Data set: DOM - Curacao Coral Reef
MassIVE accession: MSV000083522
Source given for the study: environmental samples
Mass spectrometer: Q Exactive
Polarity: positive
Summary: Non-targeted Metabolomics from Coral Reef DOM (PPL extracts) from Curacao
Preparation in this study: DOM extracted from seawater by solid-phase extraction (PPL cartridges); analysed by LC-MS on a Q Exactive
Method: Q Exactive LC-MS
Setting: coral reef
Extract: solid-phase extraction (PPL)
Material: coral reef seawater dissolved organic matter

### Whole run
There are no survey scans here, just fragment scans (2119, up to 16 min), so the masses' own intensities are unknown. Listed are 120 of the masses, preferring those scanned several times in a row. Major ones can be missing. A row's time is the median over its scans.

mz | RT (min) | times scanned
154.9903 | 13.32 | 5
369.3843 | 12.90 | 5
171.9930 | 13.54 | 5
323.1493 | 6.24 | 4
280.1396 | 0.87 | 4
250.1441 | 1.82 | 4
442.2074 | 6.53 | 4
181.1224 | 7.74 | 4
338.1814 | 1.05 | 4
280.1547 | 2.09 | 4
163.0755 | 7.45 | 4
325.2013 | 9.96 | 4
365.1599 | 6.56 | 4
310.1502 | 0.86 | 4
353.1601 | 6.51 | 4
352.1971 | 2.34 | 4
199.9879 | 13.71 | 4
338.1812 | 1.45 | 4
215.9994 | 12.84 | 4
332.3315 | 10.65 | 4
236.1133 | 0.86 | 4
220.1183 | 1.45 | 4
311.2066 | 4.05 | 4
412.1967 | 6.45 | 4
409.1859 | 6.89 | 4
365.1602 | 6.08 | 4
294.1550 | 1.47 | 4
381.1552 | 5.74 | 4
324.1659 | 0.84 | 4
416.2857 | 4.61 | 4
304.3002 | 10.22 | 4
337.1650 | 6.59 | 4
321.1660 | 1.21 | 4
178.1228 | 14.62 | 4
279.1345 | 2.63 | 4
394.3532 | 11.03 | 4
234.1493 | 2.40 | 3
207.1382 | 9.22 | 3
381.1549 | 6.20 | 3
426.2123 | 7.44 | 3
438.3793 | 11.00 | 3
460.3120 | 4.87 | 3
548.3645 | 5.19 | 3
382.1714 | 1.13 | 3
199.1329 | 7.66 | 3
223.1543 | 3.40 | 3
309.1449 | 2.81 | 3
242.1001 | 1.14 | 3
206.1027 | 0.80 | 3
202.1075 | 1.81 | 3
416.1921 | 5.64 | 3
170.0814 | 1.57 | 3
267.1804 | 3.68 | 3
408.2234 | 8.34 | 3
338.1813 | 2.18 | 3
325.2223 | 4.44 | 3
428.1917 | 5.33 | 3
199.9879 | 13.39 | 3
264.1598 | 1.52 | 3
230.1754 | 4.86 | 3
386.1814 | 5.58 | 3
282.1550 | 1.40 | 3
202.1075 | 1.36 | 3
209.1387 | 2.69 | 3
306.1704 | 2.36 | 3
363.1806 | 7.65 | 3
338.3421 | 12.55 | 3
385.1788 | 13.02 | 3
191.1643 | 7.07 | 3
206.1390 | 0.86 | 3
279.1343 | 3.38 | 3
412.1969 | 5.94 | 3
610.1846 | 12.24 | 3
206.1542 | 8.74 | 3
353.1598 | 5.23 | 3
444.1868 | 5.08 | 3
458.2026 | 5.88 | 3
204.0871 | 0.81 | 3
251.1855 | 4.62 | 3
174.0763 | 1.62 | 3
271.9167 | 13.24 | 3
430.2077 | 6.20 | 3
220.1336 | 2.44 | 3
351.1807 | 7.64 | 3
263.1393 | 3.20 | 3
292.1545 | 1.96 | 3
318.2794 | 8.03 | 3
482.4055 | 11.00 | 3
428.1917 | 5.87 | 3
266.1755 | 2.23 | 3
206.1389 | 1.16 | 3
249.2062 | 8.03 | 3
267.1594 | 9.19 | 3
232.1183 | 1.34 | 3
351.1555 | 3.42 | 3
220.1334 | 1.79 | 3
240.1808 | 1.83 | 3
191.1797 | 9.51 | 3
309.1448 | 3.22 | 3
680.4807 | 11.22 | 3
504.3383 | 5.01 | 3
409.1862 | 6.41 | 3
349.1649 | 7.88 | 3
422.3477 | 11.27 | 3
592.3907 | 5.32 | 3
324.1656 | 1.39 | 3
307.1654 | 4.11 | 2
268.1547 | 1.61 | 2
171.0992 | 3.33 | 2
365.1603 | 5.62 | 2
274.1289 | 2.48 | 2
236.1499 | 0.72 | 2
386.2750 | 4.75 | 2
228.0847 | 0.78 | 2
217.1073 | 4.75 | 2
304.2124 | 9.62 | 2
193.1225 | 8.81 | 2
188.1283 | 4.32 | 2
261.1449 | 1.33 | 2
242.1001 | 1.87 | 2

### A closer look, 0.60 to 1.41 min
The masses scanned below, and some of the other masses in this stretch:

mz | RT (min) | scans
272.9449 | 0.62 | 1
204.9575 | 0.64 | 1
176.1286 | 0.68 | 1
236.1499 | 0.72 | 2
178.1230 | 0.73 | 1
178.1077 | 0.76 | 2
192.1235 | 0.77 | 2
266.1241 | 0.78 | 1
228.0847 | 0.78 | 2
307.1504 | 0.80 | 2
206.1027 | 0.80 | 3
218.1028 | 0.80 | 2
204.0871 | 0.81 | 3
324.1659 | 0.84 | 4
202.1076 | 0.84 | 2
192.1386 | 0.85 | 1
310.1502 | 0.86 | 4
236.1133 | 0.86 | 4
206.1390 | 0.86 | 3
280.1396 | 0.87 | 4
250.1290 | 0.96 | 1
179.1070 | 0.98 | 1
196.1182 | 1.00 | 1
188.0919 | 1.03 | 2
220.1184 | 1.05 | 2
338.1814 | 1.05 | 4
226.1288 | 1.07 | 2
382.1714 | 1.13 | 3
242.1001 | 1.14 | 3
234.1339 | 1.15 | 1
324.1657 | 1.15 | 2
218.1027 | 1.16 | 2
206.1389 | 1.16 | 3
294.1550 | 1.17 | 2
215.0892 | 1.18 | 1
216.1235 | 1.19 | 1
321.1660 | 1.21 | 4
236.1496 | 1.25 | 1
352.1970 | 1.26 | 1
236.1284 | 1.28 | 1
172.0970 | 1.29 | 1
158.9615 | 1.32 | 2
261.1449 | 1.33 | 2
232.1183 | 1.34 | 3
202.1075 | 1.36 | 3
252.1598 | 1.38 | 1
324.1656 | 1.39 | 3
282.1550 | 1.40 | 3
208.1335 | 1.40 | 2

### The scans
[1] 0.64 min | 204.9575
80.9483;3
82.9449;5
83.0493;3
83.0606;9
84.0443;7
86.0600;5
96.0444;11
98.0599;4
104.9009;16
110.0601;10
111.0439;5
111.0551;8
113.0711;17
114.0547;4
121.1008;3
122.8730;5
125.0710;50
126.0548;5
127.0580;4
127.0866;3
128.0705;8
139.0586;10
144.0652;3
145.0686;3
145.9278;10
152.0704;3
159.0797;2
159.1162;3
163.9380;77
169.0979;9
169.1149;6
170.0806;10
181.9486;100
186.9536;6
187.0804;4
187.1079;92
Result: Reads as inorganic or metal-containing ion. This scan alone may not settle the call.

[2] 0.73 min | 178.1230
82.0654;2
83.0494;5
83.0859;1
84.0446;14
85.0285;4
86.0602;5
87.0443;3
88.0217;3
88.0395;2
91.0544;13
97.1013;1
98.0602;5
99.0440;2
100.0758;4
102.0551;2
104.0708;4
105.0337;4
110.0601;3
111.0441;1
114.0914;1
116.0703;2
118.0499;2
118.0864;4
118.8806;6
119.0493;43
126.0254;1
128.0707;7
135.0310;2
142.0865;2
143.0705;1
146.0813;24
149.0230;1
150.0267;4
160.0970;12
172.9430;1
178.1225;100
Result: Likely formula C11H15NO ([M+H]+, ion C11H16NO+).
Fragment ions:
178.1225 = C11H16NO+ precursor
119.0493 = C8H7O+ (loss of C3H9N)
110.0601 = C6H8NO+ (loss of C5H8)
105.0337 = C7H5O+ (loss of C4H11N)
100.0758 = C5H10NO+ (loss of C6H6)
98.0602 = C5H8NO+ (loss of C6H8)
91.0544 = C7H7+ (loss of C4H9NO)
86.0602 = C4H8NO+ (loss of C7H8)
84.0446 = C4H6NO+ (loss of C7H10)
83.0494 = C5H7O+ (loss of C6H9N)
82.0654 = C5H8N+ (loss of C6H8O)

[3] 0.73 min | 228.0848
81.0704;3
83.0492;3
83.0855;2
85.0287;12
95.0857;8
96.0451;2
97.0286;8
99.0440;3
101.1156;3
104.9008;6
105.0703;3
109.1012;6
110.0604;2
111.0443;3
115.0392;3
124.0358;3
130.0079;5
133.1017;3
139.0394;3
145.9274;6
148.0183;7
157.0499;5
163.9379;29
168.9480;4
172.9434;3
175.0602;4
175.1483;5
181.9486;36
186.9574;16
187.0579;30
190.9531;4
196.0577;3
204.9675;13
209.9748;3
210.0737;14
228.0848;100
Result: Tentative composition C8H15NNaO5+. This ion alone may not settle the call.

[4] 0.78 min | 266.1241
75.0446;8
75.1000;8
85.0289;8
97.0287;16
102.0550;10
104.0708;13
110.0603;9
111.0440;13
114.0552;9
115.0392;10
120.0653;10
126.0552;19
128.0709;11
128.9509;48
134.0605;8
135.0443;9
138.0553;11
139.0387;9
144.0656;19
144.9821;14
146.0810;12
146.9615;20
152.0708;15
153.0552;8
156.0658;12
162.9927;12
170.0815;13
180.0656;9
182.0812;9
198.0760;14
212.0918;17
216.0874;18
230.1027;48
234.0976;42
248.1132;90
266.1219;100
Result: Neutral losses: H2O to 248.1132, CH4O to 234.0976, 2 H2O to 230.1027, 3 H2O to 212.0918. Small ions: 146.0810 C6H12NO3+, 144.0656 C6H10NO3+, 128.0709 C6H10NO2+, 120.0653 C4H10NO3+, 115.0392 C5H7O3+, 114.0552 C5H8NO2+, 104.0708 C4H10NO2+, 102.0550 C4H8NO2+, 85.0289 C4H5O2+, 75.0446 C3H7O2+.

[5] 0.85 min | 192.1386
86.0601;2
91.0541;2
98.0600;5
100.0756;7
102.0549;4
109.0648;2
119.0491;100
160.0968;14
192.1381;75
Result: Composition C12H18NO+; not identified further. Likely class: Benzene and substituted derivatives.
Fragment ions:
192.1381 = C12H18NO+ precursor
119.0491 = C8H7O+ (loss of C4H11N)
100.0756 = C5H10NO+ (loss of C7H8)
98.0600 = C5H8NO+ (loss of C7H10)

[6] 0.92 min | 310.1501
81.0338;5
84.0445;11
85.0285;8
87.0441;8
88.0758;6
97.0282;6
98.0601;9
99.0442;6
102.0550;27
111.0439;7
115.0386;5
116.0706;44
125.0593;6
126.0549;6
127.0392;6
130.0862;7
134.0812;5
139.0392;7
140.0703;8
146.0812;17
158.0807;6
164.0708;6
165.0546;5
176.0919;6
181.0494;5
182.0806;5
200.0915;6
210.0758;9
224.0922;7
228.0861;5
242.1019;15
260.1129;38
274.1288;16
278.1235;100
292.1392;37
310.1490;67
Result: Composition C12H24NO8+; not identified further. Likely class: Organooxygen compounds.
Fragment ions:
310.1490 = C12H24NO8+ precursor
292.1392 = C12H22NO7+ (loss of H2O)
278.1235 = C11H20NO7+ (loss of CH4O)
274.1288 = C12H20NO6+ (loss of 2 H2O)
260.1129 = C11H18NO6+
242.1019 = C11H16NO5+
228.0861 = C10H14NO5+
224.0922 = C11H14NO4+
210.0758 = C10H12NO4+
200.0915 = C9H14NO4+
182.0806 = C9H12NO3+
181.0494 = C9H9O4+
176.0919 = C7H14NO4+ (loss of C5H10O4)
165.0546 = C9H9O3+
164.0708 = C9H10NO2+
158.0807 = C7H12NO3+ (loss of C5H12O5)
146.0812 = C6H12NO3+ (loss of C6H12O5)
140.0703 = C7H10NO2+
139.0392 = C7H7O3+
134.0812 = C5H12NO3+ (loss of C7H12O5)
130.0862 = C6H12NO2+ (loss of C6H12O6)
127.0392 = C6H7O3+
126.0549 = C6H8NO2+
125.0593 = C7H9O2+
116.0706 = C5H10NO2+ (loss of C7H14O6)
115.0386 = C5H7O3+ (loss of C7H17NO5)
111.0439 = C6H7O2+
102.0550 = C4H8NO2+
99.0442 = C5H7O2+
98.0601 = C5H8NO+
97.0282 = C5H5O2+
88.0758 = C4H10NO+
87.0441 = C4H7O2+
85.0285 = C4H5O2+
84.0445 = C4H6NO+
81.0338 = C5H5O+

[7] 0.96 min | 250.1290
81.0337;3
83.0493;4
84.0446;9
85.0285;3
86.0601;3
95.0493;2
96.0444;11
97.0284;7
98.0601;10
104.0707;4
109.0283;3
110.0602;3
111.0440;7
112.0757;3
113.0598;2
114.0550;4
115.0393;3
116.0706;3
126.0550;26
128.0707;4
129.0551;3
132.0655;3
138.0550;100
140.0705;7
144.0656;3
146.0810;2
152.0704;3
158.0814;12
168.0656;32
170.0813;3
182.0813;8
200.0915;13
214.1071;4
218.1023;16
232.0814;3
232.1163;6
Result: [M+H]+ of C10H19NO6; a weak lead is COC1OC(CO)C(OC)C(O)C1NC(C)=O or something close to it.
Fragment ions:
218.1023 = C9H16NO5+ (loss of CH4O)
200.0915 = C9H14NO4+
182.0813 = C9H12NO3+
168.0656 = C8H10NO3+
158.0814 = C7H12NO3+ (loss of C3H8O3)
140.0705 = C7H10NO2+
138.0550 = C7H8NO2+
128.0707 = C6H10NO2+ (loss of C4H10O4)
126.0550 = C6H8NO2+
114.0550 = C5H8NO2+ (loss of C5H12O4)
111.0440 = C6H7O2+
98.0601 = C5H8NO+ (loss of C5H12O5)
97.0284 = C5H5O2+
96.0444 = C5H6NO+
84.0446 = C4H6NO+ (loss of C6H14O5)

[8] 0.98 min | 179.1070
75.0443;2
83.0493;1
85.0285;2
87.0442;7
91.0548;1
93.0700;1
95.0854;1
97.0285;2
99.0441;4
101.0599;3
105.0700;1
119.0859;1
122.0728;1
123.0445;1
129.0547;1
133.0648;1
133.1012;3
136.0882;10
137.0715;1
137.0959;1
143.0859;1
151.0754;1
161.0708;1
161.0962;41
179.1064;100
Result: Likely formula C11H14O2 ([M+H]+, ion C11H15O2+).
Fragment ions:
179.1064 = C11H15O2+ precursor
161.0962 = C11H13O+ (loss of H2O)
136.0882 = C9H12O+•
133.1012 = C10H13+ (loss of CH2O2)
101.0599 = C5H9O2+ (loss of C6H6)
99.0441 = C5H7O2+ (loss of C6H8)
97.0285 = C5H5O2+ (loss of C6H10)
87.0442 = C4H7O2+ (loss of C7H8)
85.0285 = C4H5O2+ (loss of C7H10)
75.0443 = C3H7O2+ (loss of C8H8)

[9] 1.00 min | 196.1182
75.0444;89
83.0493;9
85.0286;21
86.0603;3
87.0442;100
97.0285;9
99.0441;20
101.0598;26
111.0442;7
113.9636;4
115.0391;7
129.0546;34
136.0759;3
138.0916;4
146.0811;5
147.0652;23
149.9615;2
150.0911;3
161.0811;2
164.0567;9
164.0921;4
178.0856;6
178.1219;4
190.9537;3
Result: Likely formula C7H14O5 ([M+NH4]+, ion C7H18NO5+). Likely class: Organooxygen compounds.
Ranked candidates for C7H14O5 [M+NH4]+:
2-(dimethoxymethyl)oxolane-3,4-diol, COC(OC)C1OCC(O)C1O: 0.04
5-(hydroxymethyl)-2,4-dimethoxyoxolan-3-ol, COC1OC(CO)C(OC)C1O: 0.03
2-(hydroxymethyl)-4,5-dimethoxyoxolan-3-ol, COC1OC(CO)C(O)C1OC: 0.03
not listed: 0.90
Fragment ions:
164.0921 = C6H14NO4+ (loss of CH4O)
147.0652 = C6H11O4+
129.0546 = C6H9O3+
115.0391 = C5H7O3+
111.0442 = C6H7O2+
101.0598 = C5H9O2+
99.0441 = C5H7O2+
97.0285 = C5H5O2+
87.0442 = C4H7O2+
85.0286 = C4H5O2+
83.0493 = C5H7O+
75.0444 = C3H7O2+ (loss of C4H11NO3)

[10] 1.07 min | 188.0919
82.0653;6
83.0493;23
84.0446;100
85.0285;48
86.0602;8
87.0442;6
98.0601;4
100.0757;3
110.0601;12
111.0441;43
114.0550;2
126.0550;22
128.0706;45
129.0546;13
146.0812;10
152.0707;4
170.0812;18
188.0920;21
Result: Composition C8H14NO4+; not identified further. Likely class: Organooxygen compounds. Possibly formed in the source.
Fragment ions:
188.0920 = C8H14NO4+ precursor
170.0812 = C8H12NO3+ (loss of H2O)
152.0707 = C8H10NO2+ (loss of 2 H2O)
146.0812 = C6H12NO3+ (loss of C2H2O)
129.0546 = C6H9O3+ (loss of C2H5NO)
128.0706 = C6H10NO2+ (loss of C2H4O2)
126.0550 = C6H8NO2+ (loss of C2H6O2)
111.0441 = C6H7O2+ (loss of C2H7NO2)
110.0601 = C6H8NO+ (loss of C2H6O3)
87.0442 = C4H7O2+ (loss of C4H7NO2)
86.0602 = C4H8NO+ (loss of C4H6O3)
85.0285 = C4H5O2+ (loss of C4H9NO2)
84.0446 = C4H6NO+ (loss of C4H8O3)
83.0493 = C5H7O+ (loss of C3H7NO3)
82.0653 = C5H8N+ (loss of C3H6O4)

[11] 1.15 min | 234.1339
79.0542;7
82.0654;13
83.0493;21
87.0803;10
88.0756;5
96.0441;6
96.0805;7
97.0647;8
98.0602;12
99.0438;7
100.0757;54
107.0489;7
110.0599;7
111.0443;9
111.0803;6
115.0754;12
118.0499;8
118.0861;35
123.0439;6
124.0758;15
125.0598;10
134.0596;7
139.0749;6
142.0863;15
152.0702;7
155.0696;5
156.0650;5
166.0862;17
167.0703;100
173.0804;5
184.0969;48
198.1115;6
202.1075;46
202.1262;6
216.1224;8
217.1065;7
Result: Composition C10H20NO5+; not identified further. This ion alone may not settle the call.
Fragment ions:
217.1065 = C10H17O5+ (loss of NH3)
216.1224 = C10H18NO4+ (loss of H2O)
202.1075 = C9H16NO4+ (loss of CH4O)
184.0969 = C9H14NO3+
173.0804 = C8H13O4+ (loss of C2H7NO)
167.0703 = C9H11O3+
166.0862 = C9H12NO2+
156.0650 = C7H10NO3+
155.0696 = C8H11O3+
152.0702 = C8H10NO2+
142.0863 = C7H12NO2+ (loss of C3H8O3)
139.0749 = C8H11O2+
134.0596 = C8H8NO+
125.0598 = C7H9O2+
124.0758 = C7H10NO+
123.0439 = C7H7O2+
118.0861 = C5H12NO2+ (loss of C5H8O3)
118.0499 = C4H8NO3+ (loss of C6H12O2)
115.0754 = C6H11O2+ (loss of C4H9NO3)
111.0803 = C7H11O+ (loss of C3H9NO4)
111.0443 = C6H7O2+
110.0599 = C6H8NO+
107.0489 = C7H7O+
100.0757 = C5H10NO+ (loss of C5H10O4)
99.0438 = C5H7O2+ (loss of C5H13NO3)
98.0602 = C5H8NO+ (loss of C5H12O4)
97.0647 = C6H9O+ (loss of C4H11NO4)
96.0805 = C6H10N+ (loss of C4H10O5)
96.0441 = C5H6NO+
88.0756 = C4H10NO+ (loss of C6H10O4)
87.0803 = C5H11O+ (loss of C5H9NO4)
83.0493 = C5H7O+ (loss of C5H13NO4)
82.0654 = C5H8N+ (loss of C5H12O5)
79.0542 = C6H7+

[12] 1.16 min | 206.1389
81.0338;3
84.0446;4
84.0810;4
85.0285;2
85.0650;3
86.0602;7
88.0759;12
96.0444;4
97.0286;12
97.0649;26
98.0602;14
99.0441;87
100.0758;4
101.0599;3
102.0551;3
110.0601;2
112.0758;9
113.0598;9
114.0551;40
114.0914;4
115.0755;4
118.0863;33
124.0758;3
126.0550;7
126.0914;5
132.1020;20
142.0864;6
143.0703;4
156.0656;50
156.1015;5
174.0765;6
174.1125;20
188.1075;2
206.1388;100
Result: Composition C9H20NO4+; not identified further.
Fragment ions:
206.1388 = C9H20NO4+ precursor
174.1125 = C8H16NO3+ (loss of CH4O)
156.1015 = C8H14NO2+
143.0703 = C7H11O3+
142.0864 = C7H12NO2+
132.1020 = C6H14NO2+ (loss of C3H6O2)
126.0914 = C7H12NO+
126.0550 = C6H8NO2+
118.0863 = C5H12NO2+ (loss of C4H8O2)
115.0755 = C6H11O2+ (loss of C3H9NO2)
114.0914 = C6H12NO+ (loss of C3H8O3)
113.0598 = C6H9O2+
112.0758 = C6H10NO+
100.0758 = C5H10NO+ (loss of C4H10O3)
99.0441 = C5H7O2+
98.0602 = C5H8NO+
97.0649 = C6H9O+
97.0286 = C5H5O2+
96.0444 = C5H6NO+
88.0759 = C4H10NO+ (loss of C5H10O3)
86.0602 = C4H8NO+ (loss of C5H12O3)
84.0810 = C5H10N+ (loss of C4H10O4)
84.0446 = C4H6NO+

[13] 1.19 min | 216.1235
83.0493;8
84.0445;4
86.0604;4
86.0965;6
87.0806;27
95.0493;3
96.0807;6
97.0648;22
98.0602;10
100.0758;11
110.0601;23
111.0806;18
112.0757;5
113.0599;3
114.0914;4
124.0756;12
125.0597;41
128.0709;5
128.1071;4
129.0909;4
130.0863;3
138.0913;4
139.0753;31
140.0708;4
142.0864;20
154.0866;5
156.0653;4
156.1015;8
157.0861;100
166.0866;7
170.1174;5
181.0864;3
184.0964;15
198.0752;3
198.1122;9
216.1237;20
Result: Likely formula C10H17NO4 ([M+H]+, ion C10H18NO4+).
Fragment ions:
216.1237 = C10H18NO4+ precursor
198.1122 = C10H16NO3+ (loss of H2O)
184.0964 = C9H14NO3+ (loss of CH4O)
170.1174 = C9H16NO2+ (loss of CH2O2)
166.0866 = C9H12NO2+
157.0861 = C8H13O3+ (loss of C2H5NO)
156.1015 = C8H14NO2+ (loss of C2H4O2)
154.0866 = C8H12NO2+ (loss of C2H6O2)
142.0864 = C7H12NO2+ (loss of C3H6O2)
140.0708 = C7H10NO2+ (loss of C3H8O2)
139.0753 = C8H11O2+ (loss of C2H7NO2)
138.0913 = C8H12NO+ (loss of C2H6O3)
129.0909 = C7H13O2+ (loss of C3H5NO2)
128.1071 = C7H14NO+ (loss of C3H4O3)
128.0709 = C6H10NO2+ (loss of C4H8O2)
125.0597 = C7H9O2+ (loss of C3H9NO2)
124.0756 = C7H10NO+ (loss of C3H8O3)
114.0914 = C6H12NO+ (loss of C4H6O3)
112.0757 = C6H10NO+ (loss of C4H8O3)
111.0806 = C7H11O+ (loss of C3H7NO3)
110.0601 = C6H8NO+ (loss of C4H10O3)
100.0758 = C5H10NO+ (loss of C5H8O3)
98.0602 = C5H8NO+ (loss of C5H10O3)
97.0648 = C6H9O+ (loss of C4H9NO3)
96.0807 = C6H10N+ (loss of C4H8O4)
87.0806 = C5H11O+ (loss of C5H7NO3)
86.0965 = C5H12N+ (loss of C5H6O4)
83.0493 = C5H7O+ (loss of C5H11NO3)

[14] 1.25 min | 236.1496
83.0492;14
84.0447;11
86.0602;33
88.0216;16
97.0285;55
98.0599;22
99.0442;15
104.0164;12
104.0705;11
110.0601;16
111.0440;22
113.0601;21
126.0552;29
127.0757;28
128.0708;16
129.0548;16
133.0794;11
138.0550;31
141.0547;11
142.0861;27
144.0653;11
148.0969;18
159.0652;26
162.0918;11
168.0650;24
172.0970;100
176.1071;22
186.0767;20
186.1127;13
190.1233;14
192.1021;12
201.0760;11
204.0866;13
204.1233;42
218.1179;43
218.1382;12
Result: Tentative composition C10H22NO5+.
Fragment ions:
218.1382 = C10H20NO4+ (loss of H2O)
204.1233 = C9H18NO4+ (loss of CH4O)
186.1127 = C9H16NO3+
172.0970 = C8H14NO3+
159.0652 = C7H11O4+
148.0969 = C6H14NO3+ (loss of C4H8O2)
142.0861 = C7H12NO2+
141.0547 = C7H9O3+
138.0550 = C7H8NO2+
129.0548 = C6H9O3+
128.0708 = C6H10NO2+
127.0757 = C7H11O2+
126.0552 = C6H8NO2+
113.0601 = C6H9O2+
111.0440 = C6H7O2+
110.0601 = C6H8NO+
104.0705 = C4H10NO2+ (loss of C6H12O3)
99.0442 = C5H7O2+
98.0599 = C5H8NO+
97.0285 = C5H5O2+
86.0602 = C4H8NO+ (loss of C6H14O4)
84.0447 = C4H6NO+
83.0492 = C5H7O+

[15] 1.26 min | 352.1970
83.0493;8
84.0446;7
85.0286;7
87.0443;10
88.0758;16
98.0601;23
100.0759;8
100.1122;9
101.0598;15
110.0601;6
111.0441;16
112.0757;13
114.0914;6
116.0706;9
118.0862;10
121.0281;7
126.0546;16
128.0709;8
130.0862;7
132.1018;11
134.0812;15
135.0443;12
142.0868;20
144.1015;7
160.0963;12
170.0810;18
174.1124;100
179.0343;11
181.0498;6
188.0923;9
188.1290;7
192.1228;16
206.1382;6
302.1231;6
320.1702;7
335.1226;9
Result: Likely formula C15H29NO8 ([M+H]+, ion C15H30NO8+). Likely class: Organooxygen compounds.
Fragment ions:
320.1702 = C14H26NO7+ (loss of CH4O)
206.1382 = C9H20NO4+ (loss of C6H10O4)
192.1228 = C8H18NO4+ (loss of C7H12O4)
188.1290 = C9H18NO3+ (loss of C6H12O5)
188.0923 = C8H14NO4+ (loss of C7H16O4)
181.0498 = C9H9O4+
179.0343 = C9H7O4+
174.1124 = C8H16NO3+ (loss of C7H14O5)
170.0810 = C8H12NO3+
160.0963 = C7H14NO3+ (loss of C8H16O5)
144.1015 = C7H14NO2+
142.0868 = C7H12NO2+
135.0443 = C8H7O2+
134.0812 = C5H12NO3+
132.1018 = C6H14NO2+
130.0862 = C6H12NO2+
128.0709 = C6H10NO2+
126.0546 = C6H8NO2+
121.0281 = C7H5O2+
118.0862 = C5H12NO2+
116.0706 = C5H10NO2+
114.0914 = C6H12NO+
112.0757 = C6H10NO+
111.0441 = C6H7O2+
110.0601 = C6H8NO+
101.0598 = C5H9O2+
100.1122 = C6H14N+
100.0759 = C5H10NO+
98.0601 = C5H8NO+
88.0758 = C4H10NO+
87.0443 = C4H7O2+
85.0286 = C4H5O2+
84.0446 = C4H6NO+
83.0493 = C5H7O+

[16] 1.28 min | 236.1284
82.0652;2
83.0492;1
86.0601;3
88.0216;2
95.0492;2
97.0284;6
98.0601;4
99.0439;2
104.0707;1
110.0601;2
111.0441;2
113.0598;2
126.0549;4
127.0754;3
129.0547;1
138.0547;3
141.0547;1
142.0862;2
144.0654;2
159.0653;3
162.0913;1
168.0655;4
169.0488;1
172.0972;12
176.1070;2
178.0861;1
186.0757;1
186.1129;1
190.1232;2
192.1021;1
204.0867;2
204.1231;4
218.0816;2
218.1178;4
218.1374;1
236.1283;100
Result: Composition C13H18NO3+; not identified further.
Fragment ions:
236.1283 = C13H18NO3+ precursor
218.1178 = C13H16NO2+ (loss of H2O)
192.1021 = C11H14NO2+ (loss of C2H4O)
190.1232 = C12H16NO+ (loss of CH2O2)
186.1129 = C9H16NO3+ (loss of C4H2)
178.0861 = C10H12NO2+ (loss of C3H6O)
176.1070 = C11H14NO+ (loss of C2H4O2)
172.0972 = C8H14NO3+ (loss of C5H4)
168.0655 = C8H10NO3+ (loss of C5H8)
162.0913 = C10H12NO+ (loss of C3H6O2)
144.0654 = C6H10NO3+ (loss of C7H8)
142.0862 = C7H12NO2+ (loss of C6H6O)
141.0547 = C7H9O3+ (loss of C6H9N)
138.0547 = C7H8NO2+ (loss of C6H10O)
129.0547 = C6H9O3+ (loss of C7H9N)
127.0754 = C7H11O2+ (loss of C6H7NO)
126.0549 = C6H8NO2+ (loss of C7H10O)
113.0598 = C6H9O2+ (loss of C7H9NO)
111.0441 = C6H7O2+ (loss of C7H11NO)
110.0601 = C6H8NO+ (loss of C7H10O2)
104.0707 = C4H10NO2+ (loss of C9H8O)
99.0439 = C5H7O2+ (loss of C8H11NO)
98.0601 = C5H8NO+ (loss of C8H10O2)
97.0284 = C5H5O2+ (loss of C8H13NO)
95.0492 = C6H7O+ (loss of C7H11NO2)
86.0601 = C4H8NO+ (loss of C9H10O2)
83.0492 = C5H7O+ (loss of C8H11NO2)
82.0652 = C5H8N+ (loss of C8H10O3)

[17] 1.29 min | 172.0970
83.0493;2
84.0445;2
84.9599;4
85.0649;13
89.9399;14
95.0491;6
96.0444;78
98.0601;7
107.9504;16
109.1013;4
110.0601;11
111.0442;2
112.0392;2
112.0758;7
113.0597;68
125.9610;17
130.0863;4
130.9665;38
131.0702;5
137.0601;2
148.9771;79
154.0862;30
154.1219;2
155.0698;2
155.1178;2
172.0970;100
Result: Tentative composition C8H14NO3+.
Fragment ions:
172.0970 = C8H14NO3+ precursor
154.0862 = C8H12NO2+ (loss of H2O)
131.0702 = C6H11O3+ (loss of C2H3N)
130.0863 = C6H12NO2+ (loss of C2H2O)
113.0597 = C6H9O2+ (loss of C2H5NO)
112.0758 = C6H10NO+ (loss of C2H4O2)
110.0601 = C6H8NO+ (loss of C2H6O2)
98.0601 = C5H8NO+ (loss of C3H6O2)
96.0444 = C5H6NO+ (loss of C3H8O2)
95.0491 = C6H7O+ (loss of C2H7NO2)
85.0649 = C5H9O+ (loss of C3H5NO2)

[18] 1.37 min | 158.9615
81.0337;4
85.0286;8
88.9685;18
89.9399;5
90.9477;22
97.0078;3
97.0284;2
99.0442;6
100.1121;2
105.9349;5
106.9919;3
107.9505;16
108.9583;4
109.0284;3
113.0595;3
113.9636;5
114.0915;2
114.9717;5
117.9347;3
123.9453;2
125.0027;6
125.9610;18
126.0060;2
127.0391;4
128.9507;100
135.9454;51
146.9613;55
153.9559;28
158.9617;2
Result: Reads as salt cluster ion.

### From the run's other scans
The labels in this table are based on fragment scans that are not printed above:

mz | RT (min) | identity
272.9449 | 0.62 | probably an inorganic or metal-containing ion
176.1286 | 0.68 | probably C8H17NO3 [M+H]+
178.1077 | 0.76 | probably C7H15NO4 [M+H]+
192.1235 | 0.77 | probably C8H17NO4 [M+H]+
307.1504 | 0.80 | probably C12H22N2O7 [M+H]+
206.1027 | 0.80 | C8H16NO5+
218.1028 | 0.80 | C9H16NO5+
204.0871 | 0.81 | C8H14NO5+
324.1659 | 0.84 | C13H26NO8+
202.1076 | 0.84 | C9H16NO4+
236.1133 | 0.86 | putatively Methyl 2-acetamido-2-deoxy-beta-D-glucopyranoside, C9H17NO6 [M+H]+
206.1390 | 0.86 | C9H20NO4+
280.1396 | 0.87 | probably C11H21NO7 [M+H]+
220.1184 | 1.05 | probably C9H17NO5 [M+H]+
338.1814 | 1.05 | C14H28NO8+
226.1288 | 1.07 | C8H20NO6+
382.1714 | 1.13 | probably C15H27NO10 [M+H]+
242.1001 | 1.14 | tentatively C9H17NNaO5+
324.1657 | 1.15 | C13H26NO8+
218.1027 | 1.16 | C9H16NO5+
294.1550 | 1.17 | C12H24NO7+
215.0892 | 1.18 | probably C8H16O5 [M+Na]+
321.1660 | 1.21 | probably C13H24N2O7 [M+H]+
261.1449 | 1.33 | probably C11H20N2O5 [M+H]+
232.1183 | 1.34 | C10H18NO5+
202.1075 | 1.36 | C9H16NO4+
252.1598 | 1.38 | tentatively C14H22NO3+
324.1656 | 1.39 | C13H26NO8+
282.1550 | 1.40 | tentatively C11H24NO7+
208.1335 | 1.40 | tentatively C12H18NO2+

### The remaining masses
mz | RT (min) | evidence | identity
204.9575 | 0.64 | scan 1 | probably an inorganic or metal-containing ion
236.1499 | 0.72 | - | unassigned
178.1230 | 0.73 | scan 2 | probably C11H15NO [M+H]+
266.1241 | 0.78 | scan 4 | unassigned
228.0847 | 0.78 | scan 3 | tentatively C8H15NNaO5+
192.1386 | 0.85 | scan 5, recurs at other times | C12H18NO+ (perhaps background, or a peak's tail)
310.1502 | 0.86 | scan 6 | C12H24NO8+
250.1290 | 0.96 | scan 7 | tentatively COC1OC(CO)C(OC)C(O)C1NC(C)=O or an isomer, C10H19NO6 [M+H]+
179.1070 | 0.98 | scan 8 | probably C11H14O2 [M+H]+
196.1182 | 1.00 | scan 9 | probably C7H14O5 [M+NH4]+
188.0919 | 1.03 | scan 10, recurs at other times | C8H14NO4+ (perhaps background, or a peak's tail)
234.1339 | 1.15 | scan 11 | probably C10H20NO5+
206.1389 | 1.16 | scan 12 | C9H20NO4+
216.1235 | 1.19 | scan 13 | probably C10H17NO4 [M+H]+
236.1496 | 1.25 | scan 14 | tentatively C10H22NO5+
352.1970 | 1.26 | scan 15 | probably C15H29NO8 [M+H]+
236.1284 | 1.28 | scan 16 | C13H18NO3+
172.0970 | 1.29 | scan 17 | tentatively C8H14NO3+
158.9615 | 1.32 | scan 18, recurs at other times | probably a salt cluster ion (perhaps background, or a peak's tail)